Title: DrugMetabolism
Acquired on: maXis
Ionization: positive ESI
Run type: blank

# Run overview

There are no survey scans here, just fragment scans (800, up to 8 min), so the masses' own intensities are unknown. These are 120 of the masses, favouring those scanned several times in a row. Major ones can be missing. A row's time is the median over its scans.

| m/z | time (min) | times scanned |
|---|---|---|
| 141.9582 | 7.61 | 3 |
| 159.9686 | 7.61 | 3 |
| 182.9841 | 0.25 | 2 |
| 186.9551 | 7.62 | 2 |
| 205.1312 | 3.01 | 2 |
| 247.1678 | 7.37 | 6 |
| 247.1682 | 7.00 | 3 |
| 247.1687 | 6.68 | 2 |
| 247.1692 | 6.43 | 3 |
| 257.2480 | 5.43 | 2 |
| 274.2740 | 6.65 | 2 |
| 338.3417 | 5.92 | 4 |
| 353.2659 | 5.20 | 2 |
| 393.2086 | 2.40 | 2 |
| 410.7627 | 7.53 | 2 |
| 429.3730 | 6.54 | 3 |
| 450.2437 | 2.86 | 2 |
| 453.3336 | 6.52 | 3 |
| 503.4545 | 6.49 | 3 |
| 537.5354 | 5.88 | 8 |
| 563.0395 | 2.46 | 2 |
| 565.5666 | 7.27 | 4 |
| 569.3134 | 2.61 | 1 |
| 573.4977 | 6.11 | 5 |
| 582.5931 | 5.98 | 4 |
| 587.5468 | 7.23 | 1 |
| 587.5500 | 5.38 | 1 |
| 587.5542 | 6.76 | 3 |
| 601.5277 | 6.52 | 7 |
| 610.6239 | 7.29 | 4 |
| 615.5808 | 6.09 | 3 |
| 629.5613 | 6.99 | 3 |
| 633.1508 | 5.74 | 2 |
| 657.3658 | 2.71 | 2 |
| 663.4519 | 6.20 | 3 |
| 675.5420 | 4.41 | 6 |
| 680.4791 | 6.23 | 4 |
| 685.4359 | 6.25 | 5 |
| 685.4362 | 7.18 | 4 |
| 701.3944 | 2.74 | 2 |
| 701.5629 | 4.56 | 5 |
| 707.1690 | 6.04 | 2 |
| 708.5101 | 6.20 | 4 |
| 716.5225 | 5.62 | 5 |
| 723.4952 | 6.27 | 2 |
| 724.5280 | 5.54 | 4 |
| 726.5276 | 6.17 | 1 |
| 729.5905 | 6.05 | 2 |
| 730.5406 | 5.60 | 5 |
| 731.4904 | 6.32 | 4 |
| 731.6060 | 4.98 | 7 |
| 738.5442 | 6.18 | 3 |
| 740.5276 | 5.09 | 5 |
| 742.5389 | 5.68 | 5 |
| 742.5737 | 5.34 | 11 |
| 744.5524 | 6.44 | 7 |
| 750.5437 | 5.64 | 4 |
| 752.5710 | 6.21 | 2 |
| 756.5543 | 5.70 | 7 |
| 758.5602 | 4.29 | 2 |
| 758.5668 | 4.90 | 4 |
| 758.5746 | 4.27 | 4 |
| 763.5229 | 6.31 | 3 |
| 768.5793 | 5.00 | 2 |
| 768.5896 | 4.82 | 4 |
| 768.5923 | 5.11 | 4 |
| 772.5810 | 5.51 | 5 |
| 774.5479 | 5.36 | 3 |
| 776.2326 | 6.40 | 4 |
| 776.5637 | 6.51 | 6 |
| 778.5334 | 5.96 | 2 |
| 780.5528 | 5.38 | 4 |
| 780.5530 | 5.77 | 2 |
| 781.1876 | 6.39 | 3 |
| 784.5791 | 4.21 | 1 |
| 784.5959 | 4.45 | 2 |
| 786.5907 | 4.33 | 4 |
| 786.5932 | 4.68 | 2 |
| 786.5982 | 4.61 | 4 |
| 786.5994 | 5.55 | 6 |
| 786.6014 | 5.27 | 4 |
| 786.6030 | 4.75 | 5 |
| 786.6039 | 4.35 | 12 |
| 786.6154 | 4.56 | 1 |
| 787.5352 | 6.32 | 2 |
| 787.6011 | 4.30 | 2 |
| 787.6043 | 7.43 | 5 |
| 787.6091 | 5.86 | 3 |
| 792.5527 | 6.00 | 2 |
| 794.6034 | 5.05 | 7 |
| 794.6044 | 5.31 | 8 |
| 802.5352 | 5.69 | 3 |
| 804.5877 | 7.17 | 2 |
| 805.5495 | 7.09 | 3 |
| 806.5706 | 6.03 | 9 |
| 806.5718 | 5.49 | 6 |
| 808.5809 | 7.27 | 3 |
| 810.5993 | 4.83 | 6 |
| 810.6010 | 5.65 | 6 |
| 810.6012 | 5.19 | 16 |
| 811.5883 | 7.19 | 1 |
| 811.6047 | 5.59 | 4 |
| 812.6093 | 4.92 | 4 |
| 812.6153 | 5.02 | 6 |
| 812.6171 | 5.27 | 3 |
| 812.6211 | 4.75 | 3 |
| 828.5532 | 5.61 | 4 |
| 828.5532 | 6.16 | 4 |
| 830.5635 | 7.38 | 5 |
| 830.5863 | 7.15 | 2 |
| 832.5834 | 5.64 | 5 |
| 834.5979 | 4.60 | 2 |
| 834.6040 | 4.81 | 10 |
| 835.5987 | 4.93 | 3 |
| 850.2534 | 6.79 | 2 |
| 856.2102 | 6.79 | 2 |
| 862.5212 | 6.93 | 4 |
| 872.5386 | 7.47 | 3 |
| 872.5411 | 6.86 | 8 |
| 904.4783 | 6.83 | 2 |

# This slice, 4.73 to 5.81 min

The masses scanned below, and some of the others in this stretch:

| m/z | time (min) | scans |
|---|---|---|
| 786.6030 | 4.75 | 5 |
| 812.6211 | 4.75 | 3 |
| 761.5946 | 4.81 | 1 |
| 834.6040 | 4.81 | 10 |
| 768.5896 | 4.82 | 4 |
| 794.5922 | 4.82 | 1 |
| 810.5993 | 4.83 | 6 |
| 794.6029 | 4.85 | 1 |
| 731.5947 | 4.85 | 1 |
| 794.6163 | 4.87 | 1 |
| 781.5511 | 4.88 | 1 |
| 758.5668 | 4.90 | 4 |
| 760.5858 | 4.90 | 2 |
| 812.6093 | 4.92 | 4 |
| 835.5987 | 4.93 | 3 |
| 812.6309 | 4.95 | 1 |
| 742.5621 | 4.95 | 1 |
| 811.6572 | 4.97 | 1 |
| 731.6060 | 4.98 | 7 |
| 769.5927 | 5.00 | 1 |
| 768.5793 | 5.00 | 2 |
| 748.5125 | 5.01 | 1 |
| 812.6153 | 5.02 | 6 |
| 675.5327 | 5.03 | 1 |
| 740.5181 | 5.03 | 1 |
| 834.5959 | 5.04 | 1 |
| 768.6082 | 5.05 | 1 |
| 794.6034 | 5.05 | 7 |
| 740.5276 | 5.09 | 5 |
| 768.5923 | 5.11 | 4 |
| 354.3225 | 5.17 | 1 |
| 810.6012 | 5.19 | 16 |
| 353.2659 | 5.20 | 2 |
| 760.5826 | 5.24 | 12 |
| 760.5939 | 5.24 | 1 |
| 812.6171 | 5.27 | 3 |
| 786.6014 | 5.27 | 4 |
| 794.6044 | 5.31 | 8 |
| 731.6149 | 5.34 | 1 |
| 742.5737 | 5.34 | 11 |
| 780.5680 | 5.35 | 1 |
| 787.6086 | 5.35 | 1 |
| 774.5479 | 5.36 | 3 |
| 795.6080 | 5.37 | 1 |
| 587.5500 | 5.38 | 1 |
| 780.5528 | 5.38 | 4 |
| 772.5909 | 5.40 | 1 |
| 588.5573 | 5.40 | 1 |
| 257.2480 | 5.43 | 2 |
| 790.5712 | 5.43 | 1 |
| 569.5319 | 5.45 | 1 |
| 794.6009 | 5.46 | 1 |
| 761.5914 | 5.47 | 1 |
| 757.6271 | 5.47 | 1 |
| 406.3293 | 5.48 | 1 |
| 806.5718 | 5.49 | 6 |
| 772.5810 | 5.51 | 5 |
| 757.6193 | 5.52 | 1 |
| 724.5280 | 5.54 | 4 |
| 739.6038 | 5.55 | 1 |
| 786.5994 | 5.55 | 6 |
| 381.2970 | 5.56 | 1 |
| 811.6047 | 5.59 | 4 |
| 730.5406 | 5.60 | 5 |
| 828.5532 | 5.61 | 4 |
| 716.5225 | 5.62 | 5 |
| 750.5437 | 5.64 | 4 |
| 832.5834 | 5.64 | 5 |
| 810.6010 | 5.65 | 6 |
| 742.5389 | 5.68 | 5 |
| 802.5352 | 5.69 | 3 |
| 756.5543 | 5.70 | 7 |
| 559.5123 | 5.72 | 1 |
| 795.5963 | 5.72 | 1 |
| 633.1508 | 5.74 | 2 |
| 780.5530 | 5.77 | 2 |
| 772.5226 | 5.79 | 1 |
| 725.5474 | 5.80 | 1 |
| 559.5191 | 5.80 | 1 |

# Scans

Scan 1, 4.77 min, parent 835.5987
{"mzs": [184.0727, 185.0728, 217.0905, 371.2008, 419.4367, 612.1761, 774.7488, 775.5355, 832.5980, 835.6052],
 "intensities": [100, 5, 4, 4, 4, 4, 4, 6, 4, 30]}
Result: Tentatively the lipid PC 40:6 (C48H84NO8P, [M+H]+). The selected precursor is its M+1 isotope peak. Confidence 0.62.

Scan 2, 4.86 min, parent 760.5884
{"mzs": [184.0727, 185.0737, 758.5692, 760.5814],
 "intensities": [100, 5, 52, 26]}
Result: Probably PC 34:1, C42H82NO8P, as [M+H]+. Confidence 0.89.

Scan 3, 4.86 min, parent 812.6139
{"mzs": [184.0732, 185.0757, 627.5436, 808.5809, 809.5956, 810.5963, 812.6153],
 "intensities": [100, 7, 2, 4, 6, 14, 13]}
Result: Lipid: PC 38:3 (C46H86NO8P, [M+H]+).

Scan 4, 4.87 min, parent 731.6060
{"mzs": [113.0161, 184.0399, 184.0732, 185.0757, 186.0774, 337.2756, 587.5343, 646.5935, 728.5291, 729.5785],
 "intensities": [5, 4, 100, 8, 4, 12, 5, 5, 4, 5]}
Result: SM 36:1;O2, C41H83N2O6P, [M+H]+; sphingomyelin by its class-specific fragments. Sum composition; the individual chains are not resolved.

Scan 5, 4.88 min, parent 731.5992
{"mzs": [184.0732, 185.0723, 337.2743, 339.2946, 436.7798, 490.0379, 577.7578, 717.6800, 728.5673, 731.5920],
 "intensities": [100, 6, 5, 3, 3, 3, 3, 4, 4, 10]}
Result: Tentative composition C41H84N2O6P+. Confidence 0.89.

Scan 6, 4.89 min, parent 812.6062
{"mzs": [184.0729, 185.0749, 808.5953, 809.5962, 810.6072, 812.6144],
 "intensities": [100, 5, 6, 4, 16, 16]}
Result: Probably PC 38:3, C46H86NO8P, as [M+H]+. This scan alone may not settle the call. Confidence 0.79.

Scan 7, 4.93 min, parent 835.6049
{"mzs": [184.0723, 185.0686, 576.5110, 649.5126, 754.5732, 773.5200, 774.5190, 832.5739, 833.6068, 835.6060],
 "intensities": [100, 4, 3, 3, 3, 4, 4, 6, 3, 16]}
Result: Probably PC 40:6, C48H84NO8P, as [M+H]+. The selected precursor is its M+1 isotope peak. Confidence 0.71.

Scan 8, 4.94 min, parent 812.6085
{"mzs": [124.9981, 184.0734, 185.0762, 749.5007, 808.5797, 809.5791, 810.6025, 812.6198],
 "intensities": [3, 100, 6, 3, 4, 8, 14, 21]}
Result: Probably PC 38:4, C46H84NO8P, as [M+H]+. The selected precursor is its M+2 isotope peak. Confidence 0.84.

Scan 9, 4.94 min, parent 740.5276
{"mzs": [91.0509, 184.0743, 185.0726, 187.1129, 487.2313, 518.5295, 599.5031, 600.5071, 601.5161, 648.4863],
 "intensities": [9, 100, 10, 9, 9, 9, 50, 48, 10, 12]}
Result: Tentative composition C41H75NO8P+. Confidence 0.74.
Annotated peaks: 187.1129 C13H15O+; 518.5295 C35H68NO+; 599.5031 C39H67O4+ (C2H8NO4P lost); 600.5071 C35H71NO4P+ (C6H4O4 lost); 601.5161 C39H69O4+ (C2H6NO4P lost)

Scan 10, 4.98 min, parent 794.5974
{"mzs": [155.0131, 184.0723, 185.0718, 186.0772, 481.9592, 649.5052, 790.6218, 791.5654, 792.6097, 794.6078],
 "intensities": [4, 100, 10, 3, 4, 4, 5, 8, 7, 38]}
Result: Tentatively the lipid PC O-38:5 (C46H84NO7P, [M+H]+). Confidence 0.58.

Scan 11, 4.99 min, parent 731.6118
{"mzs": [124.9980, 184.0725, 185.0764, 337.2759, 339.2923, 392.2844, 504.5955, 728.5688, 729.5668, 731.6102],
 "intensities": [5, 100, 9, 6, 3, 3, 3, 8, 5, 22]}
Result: Composition C41H84N2O6P+; not identified further. Confidence 1.00.

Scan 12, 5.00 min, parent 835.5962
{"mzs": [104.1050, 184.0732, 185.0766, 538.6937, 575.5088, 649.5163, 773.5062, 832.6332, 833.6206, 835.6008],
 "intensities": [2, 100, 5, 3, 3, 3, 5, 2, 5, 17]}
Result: Tentatively the lipid PC 40:6 (C48H84NO8P, [M+H]+). The selected precursor is its M+1 isotope peak. Confidence 0.52.

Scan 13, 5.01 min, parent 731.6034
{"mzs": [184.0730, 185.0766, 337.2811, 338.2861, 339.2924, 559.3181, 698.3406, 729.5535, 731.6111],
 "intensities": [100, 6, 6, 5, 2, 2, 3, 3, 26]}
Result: Level 3: SM 36:1;O2 | C41H83N2O6P | [M+H]+.
Annotated peaks: 337.2811 C20H37N2O2+; 338.2861 C24H36N+; 731.6111 precursor

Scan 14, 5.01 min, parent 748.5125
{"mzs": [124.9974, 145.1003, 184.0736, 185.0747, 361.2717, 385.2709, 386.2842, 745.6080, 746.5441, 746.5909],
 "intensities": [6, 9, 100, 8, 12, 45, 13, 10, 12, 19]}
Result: Likely formula C39H74NO10P ([M+H]+, ion C39H75NO10P+). Confidence 0.75. Class: Glycerophospholipids.
Annotated peaks: 145.1003 C11H13+; 361.2717 C23H37O3+

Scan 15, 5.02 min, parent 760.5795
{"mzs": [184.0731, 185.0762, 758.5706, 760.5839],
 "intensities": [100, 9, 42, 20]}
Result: Probably PC 34:1, C42H82NO8P, as [M+H]+. This scan alone may not settle the call. Confidence 0.80.

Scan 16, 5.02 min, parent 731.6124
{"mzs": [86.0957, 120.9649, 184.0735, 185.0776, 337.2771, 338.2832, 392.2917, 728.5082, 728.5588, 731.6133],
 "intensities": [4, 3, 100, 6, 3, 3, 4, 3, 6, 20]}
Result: Composition C41H84N2O6P+; not identified further. This scan alone may not settle the call. Confidence 0.97.

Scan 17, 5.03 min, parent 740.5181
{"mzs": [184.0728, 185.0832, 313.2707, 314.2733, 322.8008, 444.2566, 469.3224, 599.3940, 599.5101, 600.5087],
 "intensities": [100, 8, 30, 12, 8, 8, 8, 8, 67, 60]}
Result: Tentative composition C41H75NO8P+. Confidence 0.90. Class: Glycerophospholipids.
Annotated peaks: 313.2707 C19H37O3+; 469.3224 C23H50O7P+; 599.5101 C36H72O4P+ (C5H3NO4 lost); 600.5087 C35H71NO4P+ (C6H4O4 lost)

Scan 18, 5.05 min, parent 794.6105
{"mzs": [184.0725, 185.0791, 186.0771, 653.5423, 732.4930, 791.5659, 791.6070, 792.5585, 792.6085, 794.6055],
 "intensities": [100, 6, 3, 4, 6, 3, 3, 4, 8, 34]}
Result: Probably PC O-38:5, C46H84NO7P, as [M+H]+. Confidence 0.80.

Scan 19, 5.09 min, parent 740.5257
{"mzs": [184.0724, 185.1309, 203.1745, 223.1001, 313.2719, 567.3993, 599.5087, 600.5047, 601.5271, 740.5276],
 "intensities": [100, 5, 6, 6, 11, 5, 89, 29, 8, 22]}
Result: Composition C41H75NO8P+; not identified further. Confidence 1.00. Class: Glycerophospholipids.
Annotated peaks: 185.1309 C14H17+; 313.2719 C19H37O3+; 567.3993 C29H60O8P+ (C12H15N lost); 600.5047 C35H71NO4P+ (C6H4O4 lost); 740.5276 precursor

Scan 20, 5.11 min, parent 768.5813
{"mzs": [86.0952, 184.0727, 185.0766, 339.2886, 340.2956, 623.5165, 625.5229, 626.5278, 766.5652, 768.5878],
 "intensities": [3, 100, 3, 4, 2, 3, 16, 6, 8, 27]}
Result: Probably PC O-36:4, C44H82NO7P, as [M+H]+. This scan alone may not settle the call. Confidence 0.85.
Annotated peaks: 339.2886 C21H39O3+; 768.5878 precursor

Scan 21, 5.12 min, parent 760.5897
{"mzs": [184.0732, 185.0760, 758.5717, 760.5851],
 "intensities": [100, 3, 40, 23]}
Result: Probably PC 34:1, C42H82NO8P, as [M+H]+. Confidence 0.89.

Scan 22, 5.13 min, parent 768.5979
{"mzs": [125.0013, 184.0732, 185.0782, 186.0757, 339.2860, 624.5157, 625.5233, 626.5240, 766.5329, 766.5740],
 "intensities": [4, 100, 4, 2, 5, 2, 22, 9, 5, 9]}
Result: Probably PC O-36:4, C44H82NO7P, as [M+H]+. Confidence 0.88.
Annotated peaks: 339.2860 C21H39O3+

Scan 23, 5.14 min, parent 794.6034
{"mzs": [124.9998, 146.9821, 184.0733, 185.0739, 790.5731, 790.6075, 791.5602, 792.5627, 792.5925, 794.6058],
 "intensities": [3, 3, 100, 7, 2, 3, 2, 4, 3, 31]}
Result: Probably PC O-38:5, C46H84NO7P, as [M+H]+. Confidence 0.84.

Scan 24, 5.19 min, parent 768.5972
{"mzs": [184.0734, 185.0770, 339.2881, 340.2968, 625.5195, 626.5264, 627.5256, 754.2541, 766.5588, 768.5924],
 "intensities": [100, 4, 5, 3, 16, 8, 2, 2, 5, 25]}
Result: Probably PC O-36:4, C44H82NO7P, as [M+H]+. Confidence 0.89.
Annotated peaks: 339.2881 C21H39O3+; 768.5924 precursor

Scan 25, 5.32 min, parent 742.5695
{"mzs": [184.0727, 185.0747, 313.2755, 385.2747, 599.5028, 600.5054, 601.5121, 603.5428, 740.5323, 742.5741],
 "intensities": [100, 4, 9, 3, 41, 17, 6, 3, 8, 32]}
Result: [M+H]+ of PC O-34:3, C42H80NO7P (rule-based lipid annotation).
Annotated peaks: 599.5028 C39H67O4+; 742.5741 precursor

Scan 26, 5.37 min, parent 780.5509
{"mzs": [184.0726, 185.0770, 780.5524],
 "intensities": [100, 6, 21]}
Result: Fragments are those of a phosphatidylcholine. Mass fits PC 36:5, C44H78NO8P, as [M+H]+.

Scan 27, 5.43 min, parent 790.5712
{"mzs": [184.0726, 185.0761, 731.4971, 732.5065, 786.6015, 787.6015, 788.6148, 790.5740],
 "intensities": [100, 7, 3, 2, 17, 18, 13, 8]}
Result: Likely formula C46H80NO7P ([M+H]+, ion C46H81NO7P+). Confidence 0.88.

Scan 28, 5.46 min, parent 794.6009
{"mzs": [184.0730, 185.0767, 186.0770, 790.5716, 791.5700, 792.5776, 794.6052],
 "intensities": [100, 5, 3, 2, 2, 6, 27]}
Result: Lipid: PC O-38:5 (C46H84NO7P, [M+H]+).

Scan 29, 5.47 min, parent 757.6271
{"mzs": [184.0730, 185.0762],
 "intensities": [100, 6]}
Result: Probably SM 38:2;O2, C43H85N2O6P, as [M+H]+. This scan alone may not settle the call. Confidence 0.84.

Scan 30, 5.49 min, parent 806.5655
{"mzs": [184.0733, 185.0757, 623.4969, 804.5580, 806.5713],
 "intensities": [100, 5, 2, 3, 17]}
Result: PC 38:6, C46H80NO8P, [M+H]+; phosphatidylcholine by its class-specific fragments.

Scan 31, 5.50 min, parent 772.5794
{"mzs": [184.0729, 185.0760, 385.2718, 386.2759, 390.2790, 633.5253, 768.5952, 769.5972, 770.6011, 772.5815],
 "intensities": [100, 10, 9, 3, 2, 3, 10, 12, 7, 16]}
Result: Likely formula C43H82NO8P ([M+H]+, ion C43H83NO8P+). Confidence 0.94. Class: Glycerophospholipids.

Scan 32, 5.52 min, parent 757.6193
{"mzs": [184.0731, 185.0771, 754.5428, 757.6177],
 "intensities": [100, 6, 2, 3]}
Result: [M+H]+ of SM 38:2;O2, C43H85N2O6P (rule-based lipid annotation).

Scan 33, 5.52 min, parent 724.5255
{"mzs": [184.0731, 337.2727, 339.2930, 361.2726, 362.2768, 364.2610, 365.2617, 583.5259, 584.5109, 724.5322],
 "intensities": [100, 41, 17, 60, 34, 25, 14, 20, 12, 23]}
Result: Tentative composition C41H75NO7P+. Confidence 0.58.
Annotated peaks: 337.2727 C21H37O3+; 361.2726 C23H37O3+; 362.2768 C19H41NO3P+; 584.5109 C35H71NO3P+ (C6H4O4 lost); 724.5322 precursor

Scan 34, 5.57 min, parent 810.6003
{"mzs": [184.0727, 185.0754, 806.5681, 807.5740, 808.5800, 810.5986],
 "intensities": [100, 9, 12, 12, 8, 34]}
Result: Lipid: PC 38:4 (C46H84NO8P, [M+H]+).

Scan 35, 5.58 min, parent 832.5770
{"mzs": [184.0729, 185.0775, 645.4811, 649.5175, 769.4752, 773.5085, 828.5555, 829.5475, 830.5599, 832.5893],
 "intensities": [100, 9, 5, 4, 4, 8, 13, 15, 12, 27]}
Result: Comes out with scan 34, and the two masses fit one molecule, C46H84NO8P, as [M+H]+ there and [M+Na]+ here. Without that clue: Likely formula C48H82NO8P ([M+H]+, ion C48H83NO8P+). Confidence 0.89. Class: Glycerophospholipids.
Annotated peaks: 645.4811 C36H70O7P+ (C12H13NO lost); 773.5085 C45H74O8P+ (C3H9N lost); 832.5893 precursor

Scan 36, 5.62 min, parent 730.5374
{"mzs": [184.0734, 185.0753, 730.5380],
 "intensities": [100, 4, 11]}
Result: Level 3: PC 32:2 | C40H76NO8P | [M+H]+. Sum composition; the individual chains are not resolved.

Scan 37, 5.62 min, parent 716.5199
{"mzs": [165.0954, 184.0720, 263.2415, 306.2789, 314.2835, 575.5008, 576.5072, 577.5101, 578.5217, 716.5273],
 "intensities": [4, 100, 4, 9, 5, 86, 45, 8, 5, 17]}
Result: Composition C39H75NO8P+; not identified further. Confidence 1.00.
Annotated peaks: 306.2789 C20H36NO+; 314.2835 C22H36N+; 575.5008 C37H67O4+ (C2H8NO4P lost); 576.5072 C33H71NO4P+ (C6H4O4 lost); 716.5273 precursor

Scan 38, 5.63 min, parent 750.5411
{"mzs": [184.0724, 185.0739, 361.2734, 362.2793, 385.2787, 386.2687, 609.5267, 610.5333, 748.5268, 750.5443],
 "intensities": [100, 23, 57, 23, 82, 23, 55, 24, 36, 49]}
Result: Composition C43H77NO7P+; not identified further. Confidence 0.99. Class: Glycerophospholipids.
Annotated peaks: 361.2734 C23H37O3+; 609.5267 C41H69O3+ (C2H8NO4P lost); 750.5443 precursor

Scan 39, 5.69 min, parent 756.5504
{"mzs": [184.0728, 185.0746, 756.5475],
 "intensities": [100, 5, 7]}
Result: Fragments are those of a phosphatidylcholine. Mass fits PC 34:3, C42H78NO8P, as [M+H]+. Only the total of carbons and double bonds is known.

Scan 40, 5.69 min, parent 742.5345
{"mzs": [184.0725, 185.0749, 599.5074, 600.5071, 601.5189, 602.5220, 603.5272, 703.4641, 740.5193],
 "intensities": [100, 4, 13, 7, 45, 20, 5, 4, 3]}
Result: Composition C41H77NO8P+; not identified further. Confidence 0.99.
Annotated peaks: 600.5071 C35H71NO4P+ (C6H6O4 lost); 601.5189 C39H69O4+ (C2H8NO4P lost)

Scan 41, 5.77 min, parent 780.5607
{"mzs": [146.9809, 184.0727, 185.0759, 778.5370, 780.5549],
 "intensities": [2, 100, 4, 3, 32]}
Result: Likely formula C44H78NO8P ([M+H]+, ion C44H79NO8P+). Confidence 0.99. Class: Glycerophospholipids.

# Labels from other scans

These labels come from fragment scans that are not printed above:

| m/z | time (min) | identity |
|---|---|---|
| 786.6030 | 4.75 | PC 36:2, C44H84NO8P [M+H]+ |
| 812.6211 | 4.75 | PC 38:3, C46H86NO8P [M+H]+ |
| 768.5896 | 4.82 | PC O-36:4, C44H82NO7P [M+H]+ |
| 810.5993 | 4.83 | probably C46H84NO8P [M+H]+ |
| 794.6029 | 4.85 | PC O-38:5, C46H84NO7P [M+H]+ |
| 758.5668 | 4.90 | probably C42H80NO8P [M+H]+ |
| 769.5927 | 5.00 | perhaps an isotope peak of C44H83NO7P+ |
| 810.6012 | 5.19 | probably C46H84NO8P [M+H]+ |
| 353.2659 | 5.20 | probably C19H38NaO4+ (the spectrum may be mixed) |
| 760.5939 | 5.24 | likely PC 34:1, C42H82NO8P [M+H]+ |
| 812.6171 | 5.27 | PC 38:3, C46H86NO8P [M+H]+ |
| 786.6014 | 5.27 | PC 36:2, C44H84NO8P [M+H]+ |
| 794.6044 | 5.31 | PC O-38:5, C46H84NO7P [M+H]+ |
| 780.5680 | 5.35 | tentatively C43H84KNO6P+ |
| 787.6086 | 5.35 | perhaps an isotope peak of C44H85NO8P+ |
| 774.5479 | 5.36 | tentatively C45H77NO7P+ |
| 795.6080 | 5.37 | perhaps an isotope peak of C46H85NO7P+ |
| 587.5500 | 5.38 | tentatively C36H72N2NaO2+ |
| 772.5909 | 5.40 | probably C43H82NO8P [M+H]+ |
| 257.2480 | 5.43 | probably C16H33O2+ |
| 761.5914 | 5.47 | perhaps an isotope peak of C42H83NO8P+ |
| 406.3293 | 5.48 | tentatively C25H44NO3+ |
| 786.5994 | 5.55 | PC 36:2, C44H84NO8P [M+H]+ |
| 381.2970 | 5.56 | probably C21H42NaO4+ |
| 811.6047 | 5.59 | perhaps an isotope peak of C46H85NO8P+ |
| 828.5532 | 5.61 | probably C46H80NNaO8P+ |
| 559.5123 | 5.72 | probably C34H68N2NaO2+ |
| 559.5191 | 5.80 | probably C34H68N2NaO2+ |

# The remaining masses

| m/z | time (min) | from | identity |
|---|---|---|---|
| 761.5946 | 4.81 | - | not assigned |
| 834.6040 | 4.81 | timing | probably [M+Na]+ of the molecule that gives 812.6211 (PC 38:3) |
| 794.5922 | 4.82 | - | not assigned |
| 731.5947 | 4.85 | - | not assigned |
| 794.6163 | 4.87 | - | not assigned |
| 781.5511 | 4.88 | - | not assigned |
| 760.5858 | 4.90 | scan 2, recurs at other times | likely PC 34:1, C42H82NO8P [M+H]+ (perhaps background, or a peak's tail) |
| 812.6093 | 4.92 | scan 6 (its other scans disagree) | likely PC 38:3, C46H86NO8P [M+H]+ |
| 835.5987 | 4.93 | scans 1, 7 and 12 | perhaps an isotope peak of C48H85NO8P+ |
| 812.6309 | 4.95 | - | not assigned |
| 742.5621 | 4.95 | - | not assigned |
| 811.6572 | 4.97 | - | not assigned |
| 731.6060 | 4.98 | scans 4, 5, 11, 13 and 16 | SM 36:1;O2, C41H83N2O6P [M+H]+ |
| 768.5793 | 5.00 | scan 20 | likely PC O-36:4, C44H82NO7P [M+H]+ |
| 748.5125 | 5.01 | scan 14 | probably C39H74NO10P [M+H]+ |
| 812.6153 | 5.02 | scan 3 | PC 38:3, C46H86NO8P [M+H]+ |
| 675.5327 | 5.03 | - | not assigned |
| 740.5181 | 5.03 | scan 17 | tentatively C41H75NO8P+ |
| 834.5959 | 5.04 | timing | probably [M+Na]+ of the molecule that gives 812.6153 (PC 38:3) |
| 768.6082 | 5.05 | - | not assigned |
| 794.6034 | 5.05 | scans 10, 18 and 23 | likely PC O-38:5, C46H84NO7P [M+H]+ |
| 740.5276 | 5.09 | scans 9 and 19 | tentatively C41H75NO8P+ |
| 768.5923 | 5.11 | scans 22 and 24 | likely PC O-36:4, C44H82NO7P [M+H]+ |
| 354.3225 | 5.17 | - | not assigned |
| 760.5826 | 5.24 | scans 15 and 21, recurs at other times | likely PC 34:1, C42H82NO8P [M+H]+ (perhaps background, or a peak's tail) |
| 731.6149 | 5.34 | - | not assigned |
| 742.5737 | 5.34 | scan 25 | PC O-34:3, C42H80NO7P [M+H]+ |
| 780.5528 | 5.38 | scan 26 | PC 36:5, C44H78NO8P [M+H]+ |
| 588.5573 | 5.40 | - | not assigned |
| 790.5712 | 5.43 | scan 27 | probably C46H80NO7P [M+H]+ |
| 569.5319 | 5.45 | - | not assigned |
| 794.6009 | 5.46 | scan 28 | PC O-38:5, C46H84NO7P [M+H]+ |
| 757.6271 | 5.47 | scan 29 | likely SM 38:2;O2, C43H85N2O6P [M+H]+ |
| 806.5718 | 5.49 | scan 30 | PC 38:6, C46H80NO8P [M+H]+ |
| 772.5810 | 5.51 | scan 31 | probably C43H82NO8P [M+H]+ |
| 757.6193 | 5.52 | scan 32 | SM 38:2;O2, C43H85N2O6P [M+H]+ |
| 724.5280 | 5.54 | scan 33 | tentatively C41H75NO7P+ |
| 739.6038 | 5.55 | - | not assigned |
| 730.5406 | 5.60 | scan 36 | PC 32:2, C40H76NO8P [M+H]+ |
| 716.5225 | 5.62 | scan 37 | C39H75NO8P+ |
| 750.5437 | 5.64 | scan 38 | C43H77NO7P+ |
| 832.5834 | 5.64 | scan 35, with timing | probably C48H82NO8P [M+H]+, though it may just be [M+Na]+ of the molecule that gives 810.6010 (PC 38:4) |
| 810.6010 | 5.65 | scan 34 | PC 38:4, C46H84NO8P [M+H]+ |
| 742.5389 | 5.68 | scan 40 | C41H77NO8P+ |
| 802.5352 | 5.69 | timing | probably [M+Na]+ of the molecule that gives 780.5530 (C44H78NO8P) |
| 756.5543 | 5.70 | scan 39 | PC 34:3, C42H78NO8P [M+H]+ |
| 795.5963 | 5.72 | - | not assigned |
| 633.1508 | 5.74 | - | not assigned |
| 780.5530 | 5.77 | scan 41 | probably C44H78NO8P [M+H]+ |
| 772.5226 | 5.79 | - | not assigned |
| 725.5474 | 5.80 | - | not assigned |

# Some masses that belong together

- At 4.75 min, 2 masses probably come from one molecule, PC 38:3 (C46H86NO8P): 812.6211 [M+H]+ and 834.6040 [M+Na]+.
- At 5.02 min, 2 masses probably come from one molecule, PC 38:3 (C46H86NO8P): 812.6153 [M+H]+ and 834.5959 [M+Na]+.
- At 5.77 min, 2 masses probably come from one molecule, C44H78NO8P: 780.5530 [M+H]+ and 802.5352 [M+Na]+.